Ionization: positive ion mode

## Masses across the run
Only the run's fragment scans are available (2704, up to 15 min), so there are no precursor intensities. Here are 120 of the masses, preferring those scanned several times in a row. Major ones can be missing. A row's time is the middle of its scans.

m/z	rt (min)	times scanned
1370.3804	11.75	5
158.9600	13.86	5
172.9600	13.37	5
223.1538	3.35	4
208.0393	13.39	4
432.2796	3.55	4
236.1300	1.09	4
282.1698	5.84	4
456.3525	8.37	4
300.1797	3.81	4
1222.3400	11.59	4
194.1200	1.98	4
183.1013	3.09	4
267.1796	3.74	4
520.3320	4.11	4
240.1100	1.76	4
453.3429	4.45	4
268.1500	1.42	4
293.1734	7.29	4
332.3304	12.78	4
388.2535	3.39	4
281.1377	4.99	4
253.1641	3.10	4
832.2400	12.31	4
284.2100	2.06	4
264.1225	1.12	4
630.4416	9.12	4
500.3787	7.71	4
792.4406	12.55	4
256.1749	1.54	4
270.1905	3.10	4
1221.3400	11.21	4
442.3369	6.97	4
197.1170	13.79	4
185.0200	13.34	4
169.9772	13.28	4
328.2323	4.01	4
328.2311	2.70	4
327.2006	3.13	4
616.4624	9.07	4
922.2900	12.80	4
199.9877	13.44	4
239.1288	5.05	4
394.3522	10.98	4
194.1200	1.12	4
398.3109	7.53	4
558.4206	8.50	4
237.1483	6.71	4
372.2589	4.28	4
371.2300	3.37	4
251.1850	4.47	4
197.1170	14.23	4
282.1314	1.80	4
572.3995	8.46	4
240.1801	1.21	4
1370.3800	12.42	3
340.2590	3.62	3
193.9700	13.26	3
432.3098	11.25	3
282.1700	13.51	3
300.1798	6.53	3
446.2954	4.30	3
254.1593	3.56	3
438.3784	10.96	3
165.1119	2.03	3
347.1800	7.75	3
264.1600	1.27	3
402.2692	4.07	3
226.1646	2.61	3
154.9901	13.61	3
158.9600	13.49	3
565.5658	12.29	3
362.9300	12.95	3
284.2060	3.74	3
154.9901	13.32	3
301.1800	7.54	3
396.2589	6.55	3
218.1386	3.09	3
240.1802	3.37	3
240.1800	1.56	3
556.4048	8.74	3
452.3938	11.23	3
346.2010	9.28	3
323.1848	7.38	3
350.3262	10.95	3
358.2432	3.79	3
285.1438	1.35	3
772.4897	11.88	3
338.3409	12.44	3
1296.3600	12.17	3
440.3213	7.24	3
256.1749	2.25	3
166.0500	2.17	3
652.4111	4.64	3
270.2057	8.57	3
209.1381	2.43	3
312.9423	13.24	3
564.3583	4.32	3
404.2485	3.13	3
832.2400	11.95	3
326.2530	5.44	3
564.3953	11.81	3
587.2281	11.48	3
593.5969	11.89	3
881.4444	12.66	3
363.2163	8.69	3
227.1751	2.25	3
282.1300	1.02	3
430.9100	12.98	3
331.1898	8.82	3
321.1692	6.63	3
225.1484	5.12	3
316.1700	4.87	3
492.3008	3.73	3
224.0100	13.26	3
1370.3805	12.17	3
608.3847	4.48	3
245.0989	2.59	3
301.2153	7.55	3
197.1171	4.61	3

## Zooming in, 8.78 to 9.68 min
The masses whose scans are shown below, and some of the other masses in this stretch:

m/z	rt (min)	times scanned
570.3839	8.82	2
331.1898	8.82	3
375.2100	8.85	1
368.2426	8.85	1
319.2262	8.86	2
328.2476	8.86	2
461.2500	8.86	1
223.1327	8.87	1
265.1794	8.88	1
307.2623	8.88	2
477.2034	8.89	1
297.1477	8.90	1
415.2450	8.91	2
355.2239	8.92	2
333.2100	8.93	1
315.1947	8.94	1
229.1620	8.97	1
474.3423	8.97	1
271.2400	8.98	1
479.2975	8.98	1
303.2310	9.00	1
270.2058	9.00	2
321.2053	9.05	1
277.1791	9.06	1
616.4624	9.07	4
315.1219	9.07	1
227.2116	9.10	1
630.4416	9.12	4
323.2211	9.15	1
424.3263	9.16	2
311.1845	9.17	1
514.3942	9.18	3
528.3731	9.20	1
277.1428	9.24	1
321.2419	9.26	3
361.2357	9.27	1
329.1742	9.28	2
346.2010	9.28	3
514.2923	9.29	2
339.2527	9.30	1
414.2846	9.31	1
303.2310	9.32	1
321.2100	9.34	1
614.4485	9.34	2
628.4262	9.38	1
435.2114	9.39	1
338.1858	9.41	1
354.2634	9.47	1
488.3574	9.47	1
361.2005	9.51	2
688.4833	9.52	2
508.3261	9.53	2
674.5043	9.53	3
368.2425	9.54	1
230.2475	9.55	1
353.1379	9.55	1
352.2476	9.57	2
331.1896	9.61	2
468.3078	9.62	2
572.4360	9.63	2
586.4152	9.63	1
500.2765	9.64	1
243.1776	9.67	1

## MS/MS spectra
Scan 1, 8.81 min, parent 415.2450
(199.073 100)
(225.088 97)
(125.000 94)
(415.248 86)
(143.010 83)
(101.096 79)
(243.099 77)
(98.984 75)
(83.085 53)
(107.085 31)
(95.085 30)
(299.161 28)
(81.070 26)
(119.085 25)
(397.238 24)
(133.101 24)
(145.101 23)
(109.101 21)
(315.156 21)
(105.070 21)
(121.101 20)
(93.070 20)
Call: Tentative formulas, best first: C18H40O8P+, score 0.64; C23H36NaO5+, score 0.12. The first would be C18H39O8P as [M+H]+. Assuming C18H40O8P+: peaks explained: 315.156 C12H28O7P+, 299.161 C12H28O6P+, 243.099 C8H20O6P+, 225.088 C8H18O5P+, 199.073 C6H16O5P+, 143.010 C2H8O5P+, 125.000 C2H6O4P+, 119.085 C9H11+, 109.101 C8H13+, 107.085 C8H11+, 105.070 C8H9+, 101.096 C6H13O+, 98.984 H4O4P+, 95.085 C7H11+, 93.070 C7H9+, 83.085 C6H11+, 81.070 C6H9+. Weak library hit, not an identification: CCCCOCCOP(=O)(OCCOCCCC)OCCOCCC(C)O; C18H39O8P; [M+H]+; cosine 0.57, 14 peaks.

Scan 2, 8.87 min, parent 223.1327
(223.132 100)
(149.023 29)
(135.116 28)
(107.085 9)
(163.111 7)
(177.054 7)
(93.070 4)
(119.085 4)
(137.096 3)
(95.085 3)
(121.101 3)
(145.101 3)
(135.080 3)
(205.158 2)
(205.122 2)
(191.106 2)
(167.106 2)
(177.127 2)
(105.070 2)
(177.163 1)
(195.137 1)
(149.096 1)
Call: The ion is C13H19O3+.
Annotated peaks:
93.070: C7H9+
95.085: C7H11+
105.070: C8H9+
107.085: C8H11+
119.085: C9H11+
135.080: C9H11O+
135.116: C10H15+
137.096: C9H13O+
149.096: C10H13O+
163.111: C11H15O+
167.106: C10H15O2+
177.127: C12H17O+
191.106: C12H15O2+
195.137: C12H19O2+
205.122: C13H17O2+
223.132: C13H19O3+ (precursor)

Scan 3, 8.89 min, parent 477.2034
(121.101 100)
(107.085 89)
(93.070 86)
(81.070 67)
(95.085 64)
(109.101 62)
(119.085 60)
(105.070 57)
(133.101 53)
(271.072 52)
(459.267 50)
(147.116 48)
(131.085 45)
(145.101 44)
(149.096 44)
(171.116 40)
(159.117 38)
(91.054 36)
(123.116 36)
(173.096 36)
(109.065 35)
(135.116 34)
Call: Small ions: 171.116 C13H15+, 149.096 C10H13O+, 147.116 C11H15+, 135.116 C10H15+, 131.085 C10H11+, 123.116 C9H15+, 119.085 C9H11+, 109.101 C8H13+, 109.065 C7H9O+, 107.085 C8H11+, 105.070 C8H9+, 95.085 C7H11+, 93.070 C7H9+, 91.054 C7H7+, 81.070 C6H9+. Tentative formulas, best first: C25H34O7P+, score 0.25. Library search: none.

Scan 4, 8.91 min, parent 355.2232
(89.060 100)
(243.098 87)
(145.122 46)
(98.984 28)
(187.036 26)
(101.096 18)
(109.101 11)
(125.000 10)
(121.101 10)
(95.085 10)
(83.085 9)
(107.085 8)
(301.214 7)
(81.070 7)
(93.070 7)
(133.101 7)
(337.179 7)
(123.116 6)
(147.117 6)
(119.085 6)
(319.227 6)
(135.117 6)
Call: Ion C16H36O6P+, likely [M+H]+ of C16H35O6P; structure open. Likely class: Organic phosphoric acids and derivatives.
Candidates for C16H35O6P [M+H]+, with the chance of each:
10% 2-(2-butoxyethoxy)ethyl octyl hydrogen phosphate, CCCCCCCCOP(=O)(O)OCCOCCOCCCC
90% something else
Annotated peaks:
81.070: C6H9+
83.085: C6H11+
89.060: C4H9O2+
93.070: C7H9+
95.085: C7H11+
98.984: H4O4P+
101.096: C6H13O+
107.085: C8H11+
109.101: C8H13+
119.085: C9H11+
123.116: C9H15+
125.000: C2H6O4P+
135.117: C10H15+
145.122: C8H17O2+
147.117: C11H15+
187.036: C4H12O6P+
243.098: C8H20O6P+

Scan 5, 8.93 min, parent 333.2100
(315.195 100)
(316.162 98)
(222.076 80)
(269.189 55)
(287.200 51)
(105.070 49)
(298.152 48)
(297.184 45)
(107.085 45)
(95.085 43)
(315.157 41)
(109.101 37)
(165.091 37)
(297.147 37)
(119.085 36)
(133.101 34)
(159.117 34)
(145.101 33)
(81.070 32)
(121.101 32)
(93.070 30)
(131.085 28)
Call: Small ions: 131.085 C10H11+, 119.085 C9H11+, 109.101 C8H13+, 107.085 C8H11+, 105.070 C8H9+, 95.085 C7H11+, 93.070 C7H9+, 81.070 C6H9+. No confident formula. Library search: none.

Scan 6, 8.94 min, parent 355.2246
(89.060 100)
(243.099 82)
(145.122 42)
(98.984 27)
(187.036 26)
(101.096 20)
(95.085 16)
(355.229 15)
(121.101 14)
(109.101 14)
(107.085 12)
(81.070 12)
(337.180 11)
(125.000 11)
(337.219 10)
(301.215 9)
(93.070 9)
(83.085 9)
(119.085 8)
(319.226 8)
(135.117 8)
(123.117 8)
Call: Ion C16H36O6P+, likely [M+H]+ of C16H35O6P; structure open. Likely class: Organic phosphoric acids and derivatives.
Candidates for C16H35O6P [M+H]+, with the chance of each:
10% 2-(2-butoxyethoxy)ethyl octyl hydrogen phosphate, CCCCCCCCOP(=O)(O)OCCOCCOCCCC
90% something else
Annotated peaks:
81.070: C6H9+
83.085: C6H11+
89.060: C4H9O2+
93.070: C7H9+
95.085: C7H11+
98.984: H4O4P+
101.096: C6H13O+
107.085: C8H11+
109.101: C8H13+
119.085: C9H11+
123.117: C9H15+
125.000: C2H6O4P+
135.117: C10H15+
145.122: C8H17O2+
187.036: C4H12O6P+
243.099: C8H20O6P+

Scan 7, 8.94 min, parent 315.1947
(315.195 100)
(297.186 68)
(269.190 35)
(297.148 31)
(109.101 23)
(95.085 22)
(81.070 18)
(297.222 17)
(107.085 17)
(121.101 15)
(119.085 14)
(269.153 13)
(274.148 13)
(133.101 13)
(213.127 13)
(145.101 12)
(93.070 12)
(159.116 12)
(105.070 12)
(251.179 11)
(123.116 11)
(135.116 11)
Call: The ion is C20H27O3+.
Annotated peaks:
81.070: C6H9+
93.070: C7H9+
95.085: C7H11+
105.070: C8H9+
107.085: C8H11+
109.101: C8H13+
119.085: C9H11+
123.116: C9H15+
135.116: C10H15+
213.127: C15H17O+
251.179: C19H23+
269.153: C18H21O2+
269.190: C19H25O+
315.195: C20H27O3+ (precursor)

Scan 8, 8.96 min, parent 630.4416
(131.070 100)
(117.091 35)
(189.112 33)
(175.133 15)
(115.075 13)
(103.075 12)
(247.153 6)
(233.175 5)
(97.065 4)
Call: Ion C30H64NO12+, likely [M+NH4]+ of C30H60O12; structure open. This scan alone may not settle the call.
Candidates for C30H60O12 [M+NH4]+, with the chance of each:
7% CC(O)COC(C)COC(C)COC(C)COC(C)COC(C)COC(C)COC(C)COC(C)COC(C)C(=O)O (in silico)
4% CC(O)COC(C)COC(C)COC(C)COC(C)COC(C)COC(C)COC(C)COC(C)COCCC(=O)O
89% something else
Annotated peaks:
97.065: C6H9O+
103.075: C5H11O2+
115.075: C6H11O2+
117.091: C6H13O2+
131.070: C6H11O3+
175.133: C9H19O3+
189.112: C9H17O4+
233.175: C12H25O4+
247.153: C12H23O5+

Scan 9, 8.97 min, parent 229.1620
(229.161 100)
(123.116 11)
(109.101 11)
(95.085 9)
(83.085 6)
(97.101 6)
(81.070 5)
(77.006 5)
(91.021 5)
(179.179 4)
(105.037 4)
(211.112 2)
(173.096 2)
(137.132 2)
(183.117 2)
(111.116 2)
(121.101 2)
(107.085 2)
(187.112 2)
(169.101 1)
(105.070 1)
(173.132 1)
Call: Ion C13H25OS+, likely [M+H]+ of C13H24OS; structure open.
Annotated peaks:
77.006: C2H5OS+
81.070: C6H9+
83.085: C6H11+
91.021: C3H7OS+
95.085: C7H11+
97.101: C7H13+
105.037: C4H9OS+
105.070: C8H9+
107.085: C8H11+
109.101: C8H13+
111.116: C8H15+
123.116: C9H15+
137.132: C10H17+
179.179: C13H23+
229.161: C13H25OS+ (precursor)

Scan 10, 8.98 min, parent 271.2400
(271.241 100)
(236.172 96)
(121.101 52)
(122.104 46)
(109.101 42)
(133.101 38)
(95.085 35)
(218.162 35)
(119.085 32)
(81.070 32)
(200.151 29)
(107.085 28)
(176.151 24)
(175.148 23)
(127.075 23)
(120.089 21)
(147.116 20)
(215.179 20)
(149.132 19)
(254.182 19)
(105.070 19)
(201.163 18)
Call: Tentative composition C20H31+.
Annotated peaks:
81.070: C6H9+
95.085: C7H11+
105.070: C8H9+
107.085: C8H11+
109.101: C8H13+
119.085: C9H11+
147.116: C11H15+
149.132: C11H17+
175.148: C13H19+
201.163: C15H21+
215.179: C16H23+
271.241: C20H31+ (precursor)

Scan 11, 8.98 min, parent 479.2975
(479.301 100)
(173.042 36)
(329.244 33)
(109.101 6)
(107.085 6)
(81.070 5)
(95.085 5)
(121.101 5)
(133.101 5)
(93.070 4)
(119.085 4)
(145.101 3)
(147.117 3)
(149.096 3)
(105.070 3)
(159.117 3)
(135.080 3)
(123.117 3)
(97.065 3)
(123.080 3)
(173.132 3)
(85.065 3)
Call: Small ions: 173.132 C13H17+, 149.096 C10H13O+, 147.117 C11H15+, 135.080 C9H11O+, 123.117 C9H15+, 123.080 C8H11O+, 119.085 C9H11+, 109.101 C8H13+, 107.085 C8H11+, 105.070 C8H9+, 97.065 C6H9O+, 95.085 C7H11+, 93.070 C7H9+, 85.065 C5H9O+, 81.070 C6H9+. Tentative formulas, best first: C25H44NaO7+, score 0.26. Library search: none.

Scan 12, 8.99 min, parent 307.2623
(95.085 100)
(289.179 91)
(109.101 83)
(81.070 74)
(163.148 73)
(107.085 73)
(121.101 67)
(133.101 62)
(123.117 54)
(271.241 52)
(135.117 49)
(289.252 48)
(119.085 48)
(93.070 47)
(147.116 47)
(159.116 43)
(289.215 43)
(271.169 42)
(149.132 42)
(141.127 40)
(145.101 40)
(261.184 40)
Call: Ion C20H35O2+, likely [M+H]+ of C20H34O2; structure open.
Annotated peaks:
81.070: C6H9+
93.070: C7H9+
95.085: C7H11+
107.085: C8H11+
109.101: C8H13+
119.085: C9H11+
123.117: C9H15+
135.117: C10H15+
141.127: C9H17O+
147.116: C11H15+
149.132: C11H17+
163.148: C12H19+
271.241: C20H31+
289.252: C20H33O+

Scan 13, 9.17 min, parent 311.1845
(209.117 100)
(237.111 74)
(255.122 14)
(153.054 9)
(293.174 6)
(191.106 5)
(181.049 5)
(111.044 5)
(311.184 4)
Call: Ion C17H27O5+, likely [M+H]+ of C17H26O5; structure open.
Annotated peaks:
111.044: C6H7O2+
153.054: C8H9O3+
181.049: C9H9O4+
191.106: C12H15O2+
209.117: C12H17O3+
237.111: C13H17O4+
255.122: C13H19O5+
293.174: C17H25O4+
311.184: C17H27O5+ (precursor)

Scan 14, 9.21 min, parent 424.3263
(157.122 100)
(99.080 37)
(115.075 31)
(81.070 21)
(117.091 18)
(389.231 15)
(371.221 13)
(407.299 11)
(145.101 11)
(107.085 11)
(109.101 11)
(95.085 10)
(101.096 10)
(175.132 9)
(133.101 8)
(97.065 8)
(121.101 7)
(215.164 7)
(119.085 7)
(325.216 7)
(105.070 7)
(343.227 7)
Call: Tentatively C=CCOCC(C)OCC(C)OCC(C)OCC(C)OCC(C)OCC(C)O or a related isomer (C21H42O7, [M+NH4]+). Likely class: Organooxygen compounds.
Candidates for C21H42O7 [M+NH4]+, with the chance of each:
41% C=CCOCC(C)OCC(C)OCC(C)OCC(C)OCC(C)OCC(C)O
59% something else
Annotated peaks:
81.070: C6H9+
95.085: C7H11+
97.065: C6H9O+
99.080: C6H11O+
101.096: C6H13O+
105.070: C8H9+
107.085: C8H11+
109.101: C8H13+
115.075: C6H11O2+
117.091: C6H13O2+
119.085: C9H11+
157.122: C9H17O2+
175.132: C9H19O3+
215.164: C12H23O3+
407.299: C21H43O7+

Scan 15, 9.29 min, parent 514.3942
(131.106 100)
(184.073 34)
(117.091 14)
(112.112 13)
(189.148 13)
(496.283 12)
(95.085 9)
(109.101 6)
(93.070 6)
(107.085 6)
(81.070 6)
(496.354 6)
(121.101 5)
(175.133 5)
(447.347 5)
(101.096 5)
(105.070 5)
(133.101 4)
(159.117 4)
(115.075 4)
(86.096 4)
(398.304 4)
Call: Small ions: 131.106 C7H15O2+, 117.091 C6H13O2+, 112.112 C7H14N+, 109.101 C8H13+, 107.085 C8H11+, 95.085 C7H11+, 93.070 C7H9+, 81.070 C6H9+. No confident formula. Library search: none.

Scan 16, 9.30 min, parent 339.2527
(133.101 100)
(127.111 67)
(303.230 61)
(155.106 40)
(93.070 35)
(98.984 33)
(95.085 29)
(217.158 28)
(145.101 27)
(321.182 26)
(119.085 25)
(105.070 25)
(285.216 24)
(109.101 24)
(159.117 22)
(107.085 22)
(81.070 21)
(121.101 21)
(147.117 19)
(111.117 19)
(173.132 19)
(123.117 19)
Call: Ion C20H35O4+, likely [M+H]+ of C20H34O4; structure open.
Annotated peaks:
81.070: C6H9+
93.070: C7H9+
95.085: C7H11+
105.070: C8H9+
107.085: C8H11+
109.101: C8H13+
111.117: C8H15+
119.085: C9H11+
123.117: C9H15+
127.111: C8H15O+
147.117: C11H15+
155.106: C9H15O2+
173.132: C13H17+

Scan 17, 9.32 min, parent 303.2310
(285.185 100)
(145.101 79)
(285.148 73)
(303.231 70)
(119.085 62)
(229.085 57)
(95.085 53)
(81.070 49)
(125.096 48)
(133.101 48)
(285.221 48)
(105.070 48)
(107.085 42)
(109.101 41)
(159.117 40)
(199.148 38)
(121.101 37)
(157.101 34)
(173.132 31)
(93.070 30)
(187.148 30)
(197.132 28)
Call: Appears at about the same time as scan 16, and the two masses fit one molecule, C20H34O4, as [M+H]+ there and [M+H-2H2O]+ here. The ion is then C20H31O2+.
Annotated peaks:
81.070: C6H9+
93.070: C7H9+
95.085: C7H11+
105.070: C8H9+
107.085: C8H11+
109.101: C8H13+
119.085: C9H11+
125.096: C8H13O+
157.101: C12H13+
173.132: C13H17+
187.148: C14H19+
199.148: C15H19+
285.221: C20H29O+
303.231: C20H31O2+ (precursor)

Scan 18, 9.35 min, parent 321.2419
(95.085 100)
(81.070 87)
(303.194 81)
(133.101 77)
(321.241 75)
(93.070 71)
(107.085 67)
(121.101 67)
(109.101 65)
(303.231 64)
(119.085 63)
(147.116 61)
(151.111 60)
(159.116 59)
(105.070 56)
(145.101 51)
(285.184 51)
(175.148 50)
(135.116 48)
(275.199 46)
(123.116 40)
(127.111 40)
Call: Ion C20H33O3+, likely [M+H]+ of C20H32O3; structure open.
Candidates for C20H32O3 [M+H]+, with the chance of each:
6% Isocupressic acid, C=C1CCC2C(C)(C(=O)O)CCCC2(C)C1CCC(C)=CCO
6% 6-Oxocativic acid, CC1=CC(=O)C2C(C)(C)CCCC2(C)C1CCC(C)CC(=O)O
4% CC1(O)CC23CCC4C(C)(C(=O)O)CCCC4(C)C2CCC1C3
84% something else
Annotated peaks:
81.070: C6H9+
93.070: C7H9+
95.085: C7H11+
105.070: C8H9+
107.085: C8H11+
109.101: C8H13+
119.085: C9H11+
123.116: C9H15+
127.111: C8H15O+
135.116: C10H15+
147.116: C11H15+
151.111: C10H15O+
175.148: C13H19+
275.199: C18H27O2+
303.231: C20H31O2+
321.241: C20H33O3+ (precursor)

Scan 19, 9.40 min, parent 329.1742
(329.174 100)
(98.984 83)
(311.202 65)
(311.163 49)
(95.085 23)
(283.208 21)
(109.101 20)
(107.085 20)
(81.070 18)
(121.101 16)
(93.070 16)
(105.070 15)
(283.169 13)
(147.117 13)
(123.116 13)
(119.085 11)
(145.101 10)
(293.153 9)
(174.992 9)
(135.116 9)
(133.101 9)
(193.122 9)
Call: The ion is C20H25O4+. Possibly formed in the source.
Annotated peaks:
81.070: C6H9+
93.070: C7H9+
95.085: C7H11+
105.070: C8H9+
107.085: C8H11+
109.101: C8H13+
119.085: C9H11+
123.116: C9H15+
135.116: C10H15+
147.117: C11H15+
193.122: C12H17O2+
283.169: C19H23O2+
293.153: C20H21O2+
311.163: C20H23O3+
329.174: C20H25O4+ (precursor)

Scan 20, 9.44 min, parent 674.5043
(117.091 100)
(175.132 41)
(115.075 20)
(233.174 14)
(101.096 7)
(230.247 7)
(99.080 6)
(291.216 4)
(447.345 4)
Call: [M+NH4]+ of C33H68O12, probably PPG (11), CC(O)COC(C)COC(C)COC(C)COC(C)COC(C)COC(C)COC(C)COC(C)COC(C)COC(C)CO. Likely class: Organooxygen compounds.
Candidates for C33H68O12 [M+NH4]+, with the chance of each:
71% PPG (11), CC(O)COC(C)COC(C)COC(C)COC(C)COC(C)COC(C)COC(C)COC(C)COC(C)COC(C)CO
29% something else
Annotated peaks:
99.080: C6H11O+
101.096: C6H13O+
115.075: C6H11O2+
117.091: C6H13O2+
175.132: C9H19O3+
230.247: C14H32NO+
233.174: C12H25O4+
291.216: C15H31O5+

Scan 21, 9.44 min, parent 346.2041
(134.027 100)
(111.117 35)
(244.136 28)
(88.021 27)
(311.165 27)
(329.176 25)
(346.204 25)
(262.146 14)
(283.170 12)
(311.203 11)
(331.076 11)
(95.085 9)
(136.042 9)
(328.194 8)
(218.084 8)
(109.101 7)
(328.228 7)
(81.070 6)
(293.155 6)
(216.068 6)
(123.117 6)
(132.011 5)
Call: Ion C17H32NO4S+, likely [M+H]+ of C17H31NO4S; structure open. Likely class: Carboxylic acids and derivatives.
Annotated peaks:
81.070: C6H9+
88.021: C3H6NS+
95.085: C7H11+
109.101: C8H13+
111.117: C8H15+
123.117: C9H15+
132.011: C4H6NO2S+
134.027: C4H8NO2S+
136.042: C4H10NO2S+
216.068: C9H14NO3S+
218.084: C9H16NO3S+
244.136: C12H22NO2S+
262.146: C12H24NO3S+
328.194: C17H30NO3S+
346.204: C17H32NO4S+ (precursor)

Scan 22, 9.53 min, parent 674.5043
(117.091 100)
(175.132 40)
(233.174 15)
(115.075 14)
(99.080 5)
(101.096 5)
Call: [M+NH4]+ of C33H68O12, probably PPG (11), CC(O)COC(C)COC(C)COC(C)COC(C)COC(C)COC(C)COC(C)COC(C)COC(C)COC(C)CO. Likely class: Organooxygen compounds.
Candidates for C33H68O12 [M+NH4]+, with the chance of each:
71% PPG (11), CC(O)COC(C)COC(C)COC(C)COC(C)COC(C)COC(C)COC(C)COC(C)COC(C)COC(C)CO
29% something else
Annotated peaks:
99.080: C6H11O+
101.096: C6H13O+
115.075: C6H11O2+
117.091: C6H13O2+
175.132: C9H19O3+
233.174: C12H25O4+

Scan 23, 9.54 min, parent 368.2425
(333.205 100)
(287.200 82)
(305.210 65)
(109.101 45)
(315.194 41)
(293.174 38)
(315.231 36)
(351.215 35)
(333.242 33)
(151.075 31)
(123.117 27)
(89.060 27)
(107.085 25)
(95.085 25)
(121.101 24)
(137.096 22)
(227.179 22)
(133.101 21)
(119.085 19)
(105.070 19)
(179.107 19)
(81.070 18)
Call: Ion C20H34NO5+, likely [M+NH4]+ of C20H30O5; structure open.
Annotated peaks:
81.070: C6H9+
95.085: C7H11+
105.070: C8H9+
107.085: C8H11+
109.101: C8H13+
119.085: C9H11+
123.117: C9H15+
137.096: C9H13O+
151.075: C9H11O2+
179.107: C11H15O2+
227.179: C17H23+
287.200: C19H27O2+
293.174: C17H25O4+
305.210: C19H29O3+
315.194: C20H27O3+
333.205: C20H29O4+
351.215: C20H31O5+

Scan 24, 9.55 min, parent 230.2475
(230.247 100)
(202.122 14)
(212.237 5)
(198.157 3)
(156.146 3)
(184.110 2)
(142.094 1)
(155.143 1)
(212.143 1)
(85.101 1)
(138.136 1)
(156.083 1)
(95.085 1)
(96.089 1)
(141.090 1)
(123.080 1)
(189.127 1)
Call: Tentative composition C14H32NO+.

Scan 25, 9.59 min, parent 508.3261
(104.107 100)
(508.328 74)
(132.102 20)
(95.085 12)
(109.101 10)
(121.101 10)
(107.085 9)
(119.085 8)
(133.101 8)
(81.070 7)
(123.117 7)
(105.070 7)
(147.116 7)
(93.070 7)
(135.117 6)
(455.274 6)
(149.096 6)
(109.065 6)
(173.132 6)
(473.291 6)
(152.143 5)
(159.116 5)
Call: The ion is C28H46NO7+.
Annotated peaks:
81.070: C6H9+
93.070: C7H9+
95.085: C7H11+
104.107: C5H14NO+
105.070: C8H9+
107.085: C8H11+
109.065: C7H9O+
109.101: C8H13+
119.085: C9H11+
123.117: C9H15+
132.102: C6H14NO2+
135.117: C10H15+
147.116: C11H15+
149.096: C10H13O+
152.143: C10H18N+
173.132: C13H17+
508.328: C28H46NO7+ (precursor)

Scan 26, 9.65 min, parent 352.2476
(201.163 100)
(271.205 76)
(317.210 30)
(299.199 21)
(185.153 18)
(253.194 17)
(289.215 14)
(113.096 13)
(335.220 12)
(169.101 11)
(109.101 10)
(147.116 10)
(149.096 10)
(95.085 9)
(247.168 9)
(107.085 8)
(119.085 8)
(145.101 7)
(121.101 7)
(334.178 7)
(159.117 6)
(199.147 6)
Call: Ion C20H34NO4+, likely [M+NH4]+ of C20H30O4; structure open.
Candidates for C20H30O4 [M+NH4]+, with the chance of each:
6% CC12CCC3(C1)C(=O)CC1C(C)(C(=O)O)CCCC1(C)C3C(O)C2
5% CC12CCOC1C1C(=O)CC3C(C)(C(=O)O)CCCC3(C)C1CC2
89% something else
Annotated peaks:
95.085: C7H11+
107.085: C8H11+
109.101: C8H13+
113.096: C7H13O+
119.085: C9H11+
147.116: C11H15+
149.096: C10H13O+
169.101: C13H13+
185.153: C11H21O2+
201.163: C15H21+
247.168: C16H23O2+
253.194: C19H25+
271.205: C19H27O+
289.215: C19H29O2+
299.199: C20H27O2+
317.210: C20H29O3+
335.220: C20H31O4+

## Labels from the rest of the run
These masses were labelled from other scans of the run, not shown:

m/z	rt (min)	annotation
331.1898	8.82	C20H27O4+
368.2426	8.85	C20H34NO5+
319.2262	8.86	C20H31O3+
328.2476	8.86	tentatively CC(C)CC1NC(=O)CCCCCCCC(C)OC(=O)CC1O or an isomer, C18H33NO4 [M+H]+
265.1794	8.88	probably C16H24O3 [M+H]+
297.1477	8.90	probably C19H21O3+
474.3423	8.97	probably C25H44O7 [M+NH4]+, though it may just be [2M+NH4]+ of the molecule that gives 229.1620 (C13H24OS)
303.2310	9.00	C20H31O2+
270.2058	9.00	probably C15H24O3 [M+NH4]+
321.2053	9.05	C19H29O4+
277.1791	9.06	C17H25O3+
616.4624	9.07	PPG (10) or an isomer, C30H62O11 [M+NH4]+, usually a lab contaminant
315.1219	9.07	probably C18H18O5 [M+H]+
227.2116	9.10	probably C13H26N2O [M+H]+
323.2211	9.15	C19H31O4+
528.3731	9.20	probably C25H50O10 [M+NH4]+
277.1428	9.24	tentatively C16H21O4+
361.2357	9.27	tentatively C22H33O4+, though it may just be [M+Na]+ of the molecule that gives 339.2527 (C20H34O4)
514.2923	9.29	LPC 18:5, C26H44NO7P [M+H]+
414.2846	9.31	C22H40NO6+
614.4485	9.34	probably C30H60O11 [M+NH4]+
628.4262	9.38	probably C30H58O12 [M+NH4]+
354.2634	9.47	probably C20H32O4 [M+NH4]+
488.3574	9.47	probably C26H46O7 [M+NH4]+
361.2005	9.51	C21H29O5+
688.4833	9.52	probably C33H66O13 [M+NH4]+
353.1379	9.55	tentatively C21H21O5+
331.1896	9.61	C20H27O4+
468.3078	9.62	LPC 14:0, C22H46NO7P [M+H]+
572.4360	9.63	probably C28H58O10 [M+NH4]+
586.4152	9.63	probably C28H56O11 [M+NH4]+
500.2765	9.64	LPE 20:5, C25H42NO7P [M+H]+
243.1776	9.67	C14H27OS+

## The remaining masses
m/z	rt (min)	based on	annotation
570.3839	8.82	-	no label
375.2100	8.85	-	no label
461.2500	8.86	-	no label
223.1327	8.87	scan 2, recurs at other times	C13H19O3+ (perhaps background, or a peak's tail)
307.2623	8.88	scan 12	probably C20H34O2 [M+H]+
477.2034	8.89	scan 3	no label
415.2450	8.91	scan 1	no label
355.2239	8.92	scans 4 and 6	probably C16H35O6P [M+H]+
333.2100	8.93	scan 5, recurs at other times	no label (perhaps background, or a peak's tail)
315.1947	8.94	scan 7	C20H27O3+
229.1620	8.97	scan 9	probably C13H24OS [M+H]+
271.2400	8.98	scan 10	tentatively C20H31+
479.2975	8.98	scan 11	no label
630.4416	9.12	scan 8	probably C30H60O12 [M+NH4]+
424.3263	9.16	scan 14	tentatively C=CCOCC(C)OCC(C)OCC(C)OCC(C)OCC(C)OCC(C)O or an isomer, C21H42O7 [M+NH4]+, usually a lab contaminant
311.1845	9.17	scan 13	probably C17H26O5 [M+H]+
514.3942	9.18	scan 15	no label
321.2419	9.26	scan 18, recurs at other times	probably C20H32O3 [M+H]+ (perhaps background, or a peak's tail)
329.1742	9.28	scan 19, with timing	C20H25O4+, though it may just be [M+H-NH3]+ of the molecule that gives 346.2010 (C17H31NO4S)
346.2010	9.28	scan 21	probably C17H31NO4S [M+H]+
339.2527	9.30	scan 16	probably C20H34O4 [M+H]+
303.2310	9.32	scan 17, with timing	probably [M+H-2H2O]+ of the molecule that gives 339.2527 (C20H34O4)
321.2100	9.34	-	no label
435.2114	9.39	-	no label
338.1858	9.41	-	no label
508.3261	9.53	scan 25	C28H46NO7+
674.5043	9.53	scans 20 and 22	likely PPG (11), C33H68O12 [M+NH4]+, usually a lab contaminant
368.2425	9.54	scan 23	probably C20H30O5 [M+NH4]+
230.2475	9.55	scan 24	tentatively C14H32NO+
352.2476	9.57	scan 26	probably C20H30O4 [M+NH4]+

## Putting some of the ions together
- At 9.30 min, 2 masses probably come from one molecule, C20H34O4: 339.2527 [M+H]+ and 303.2310 [M+H-2H2O]+.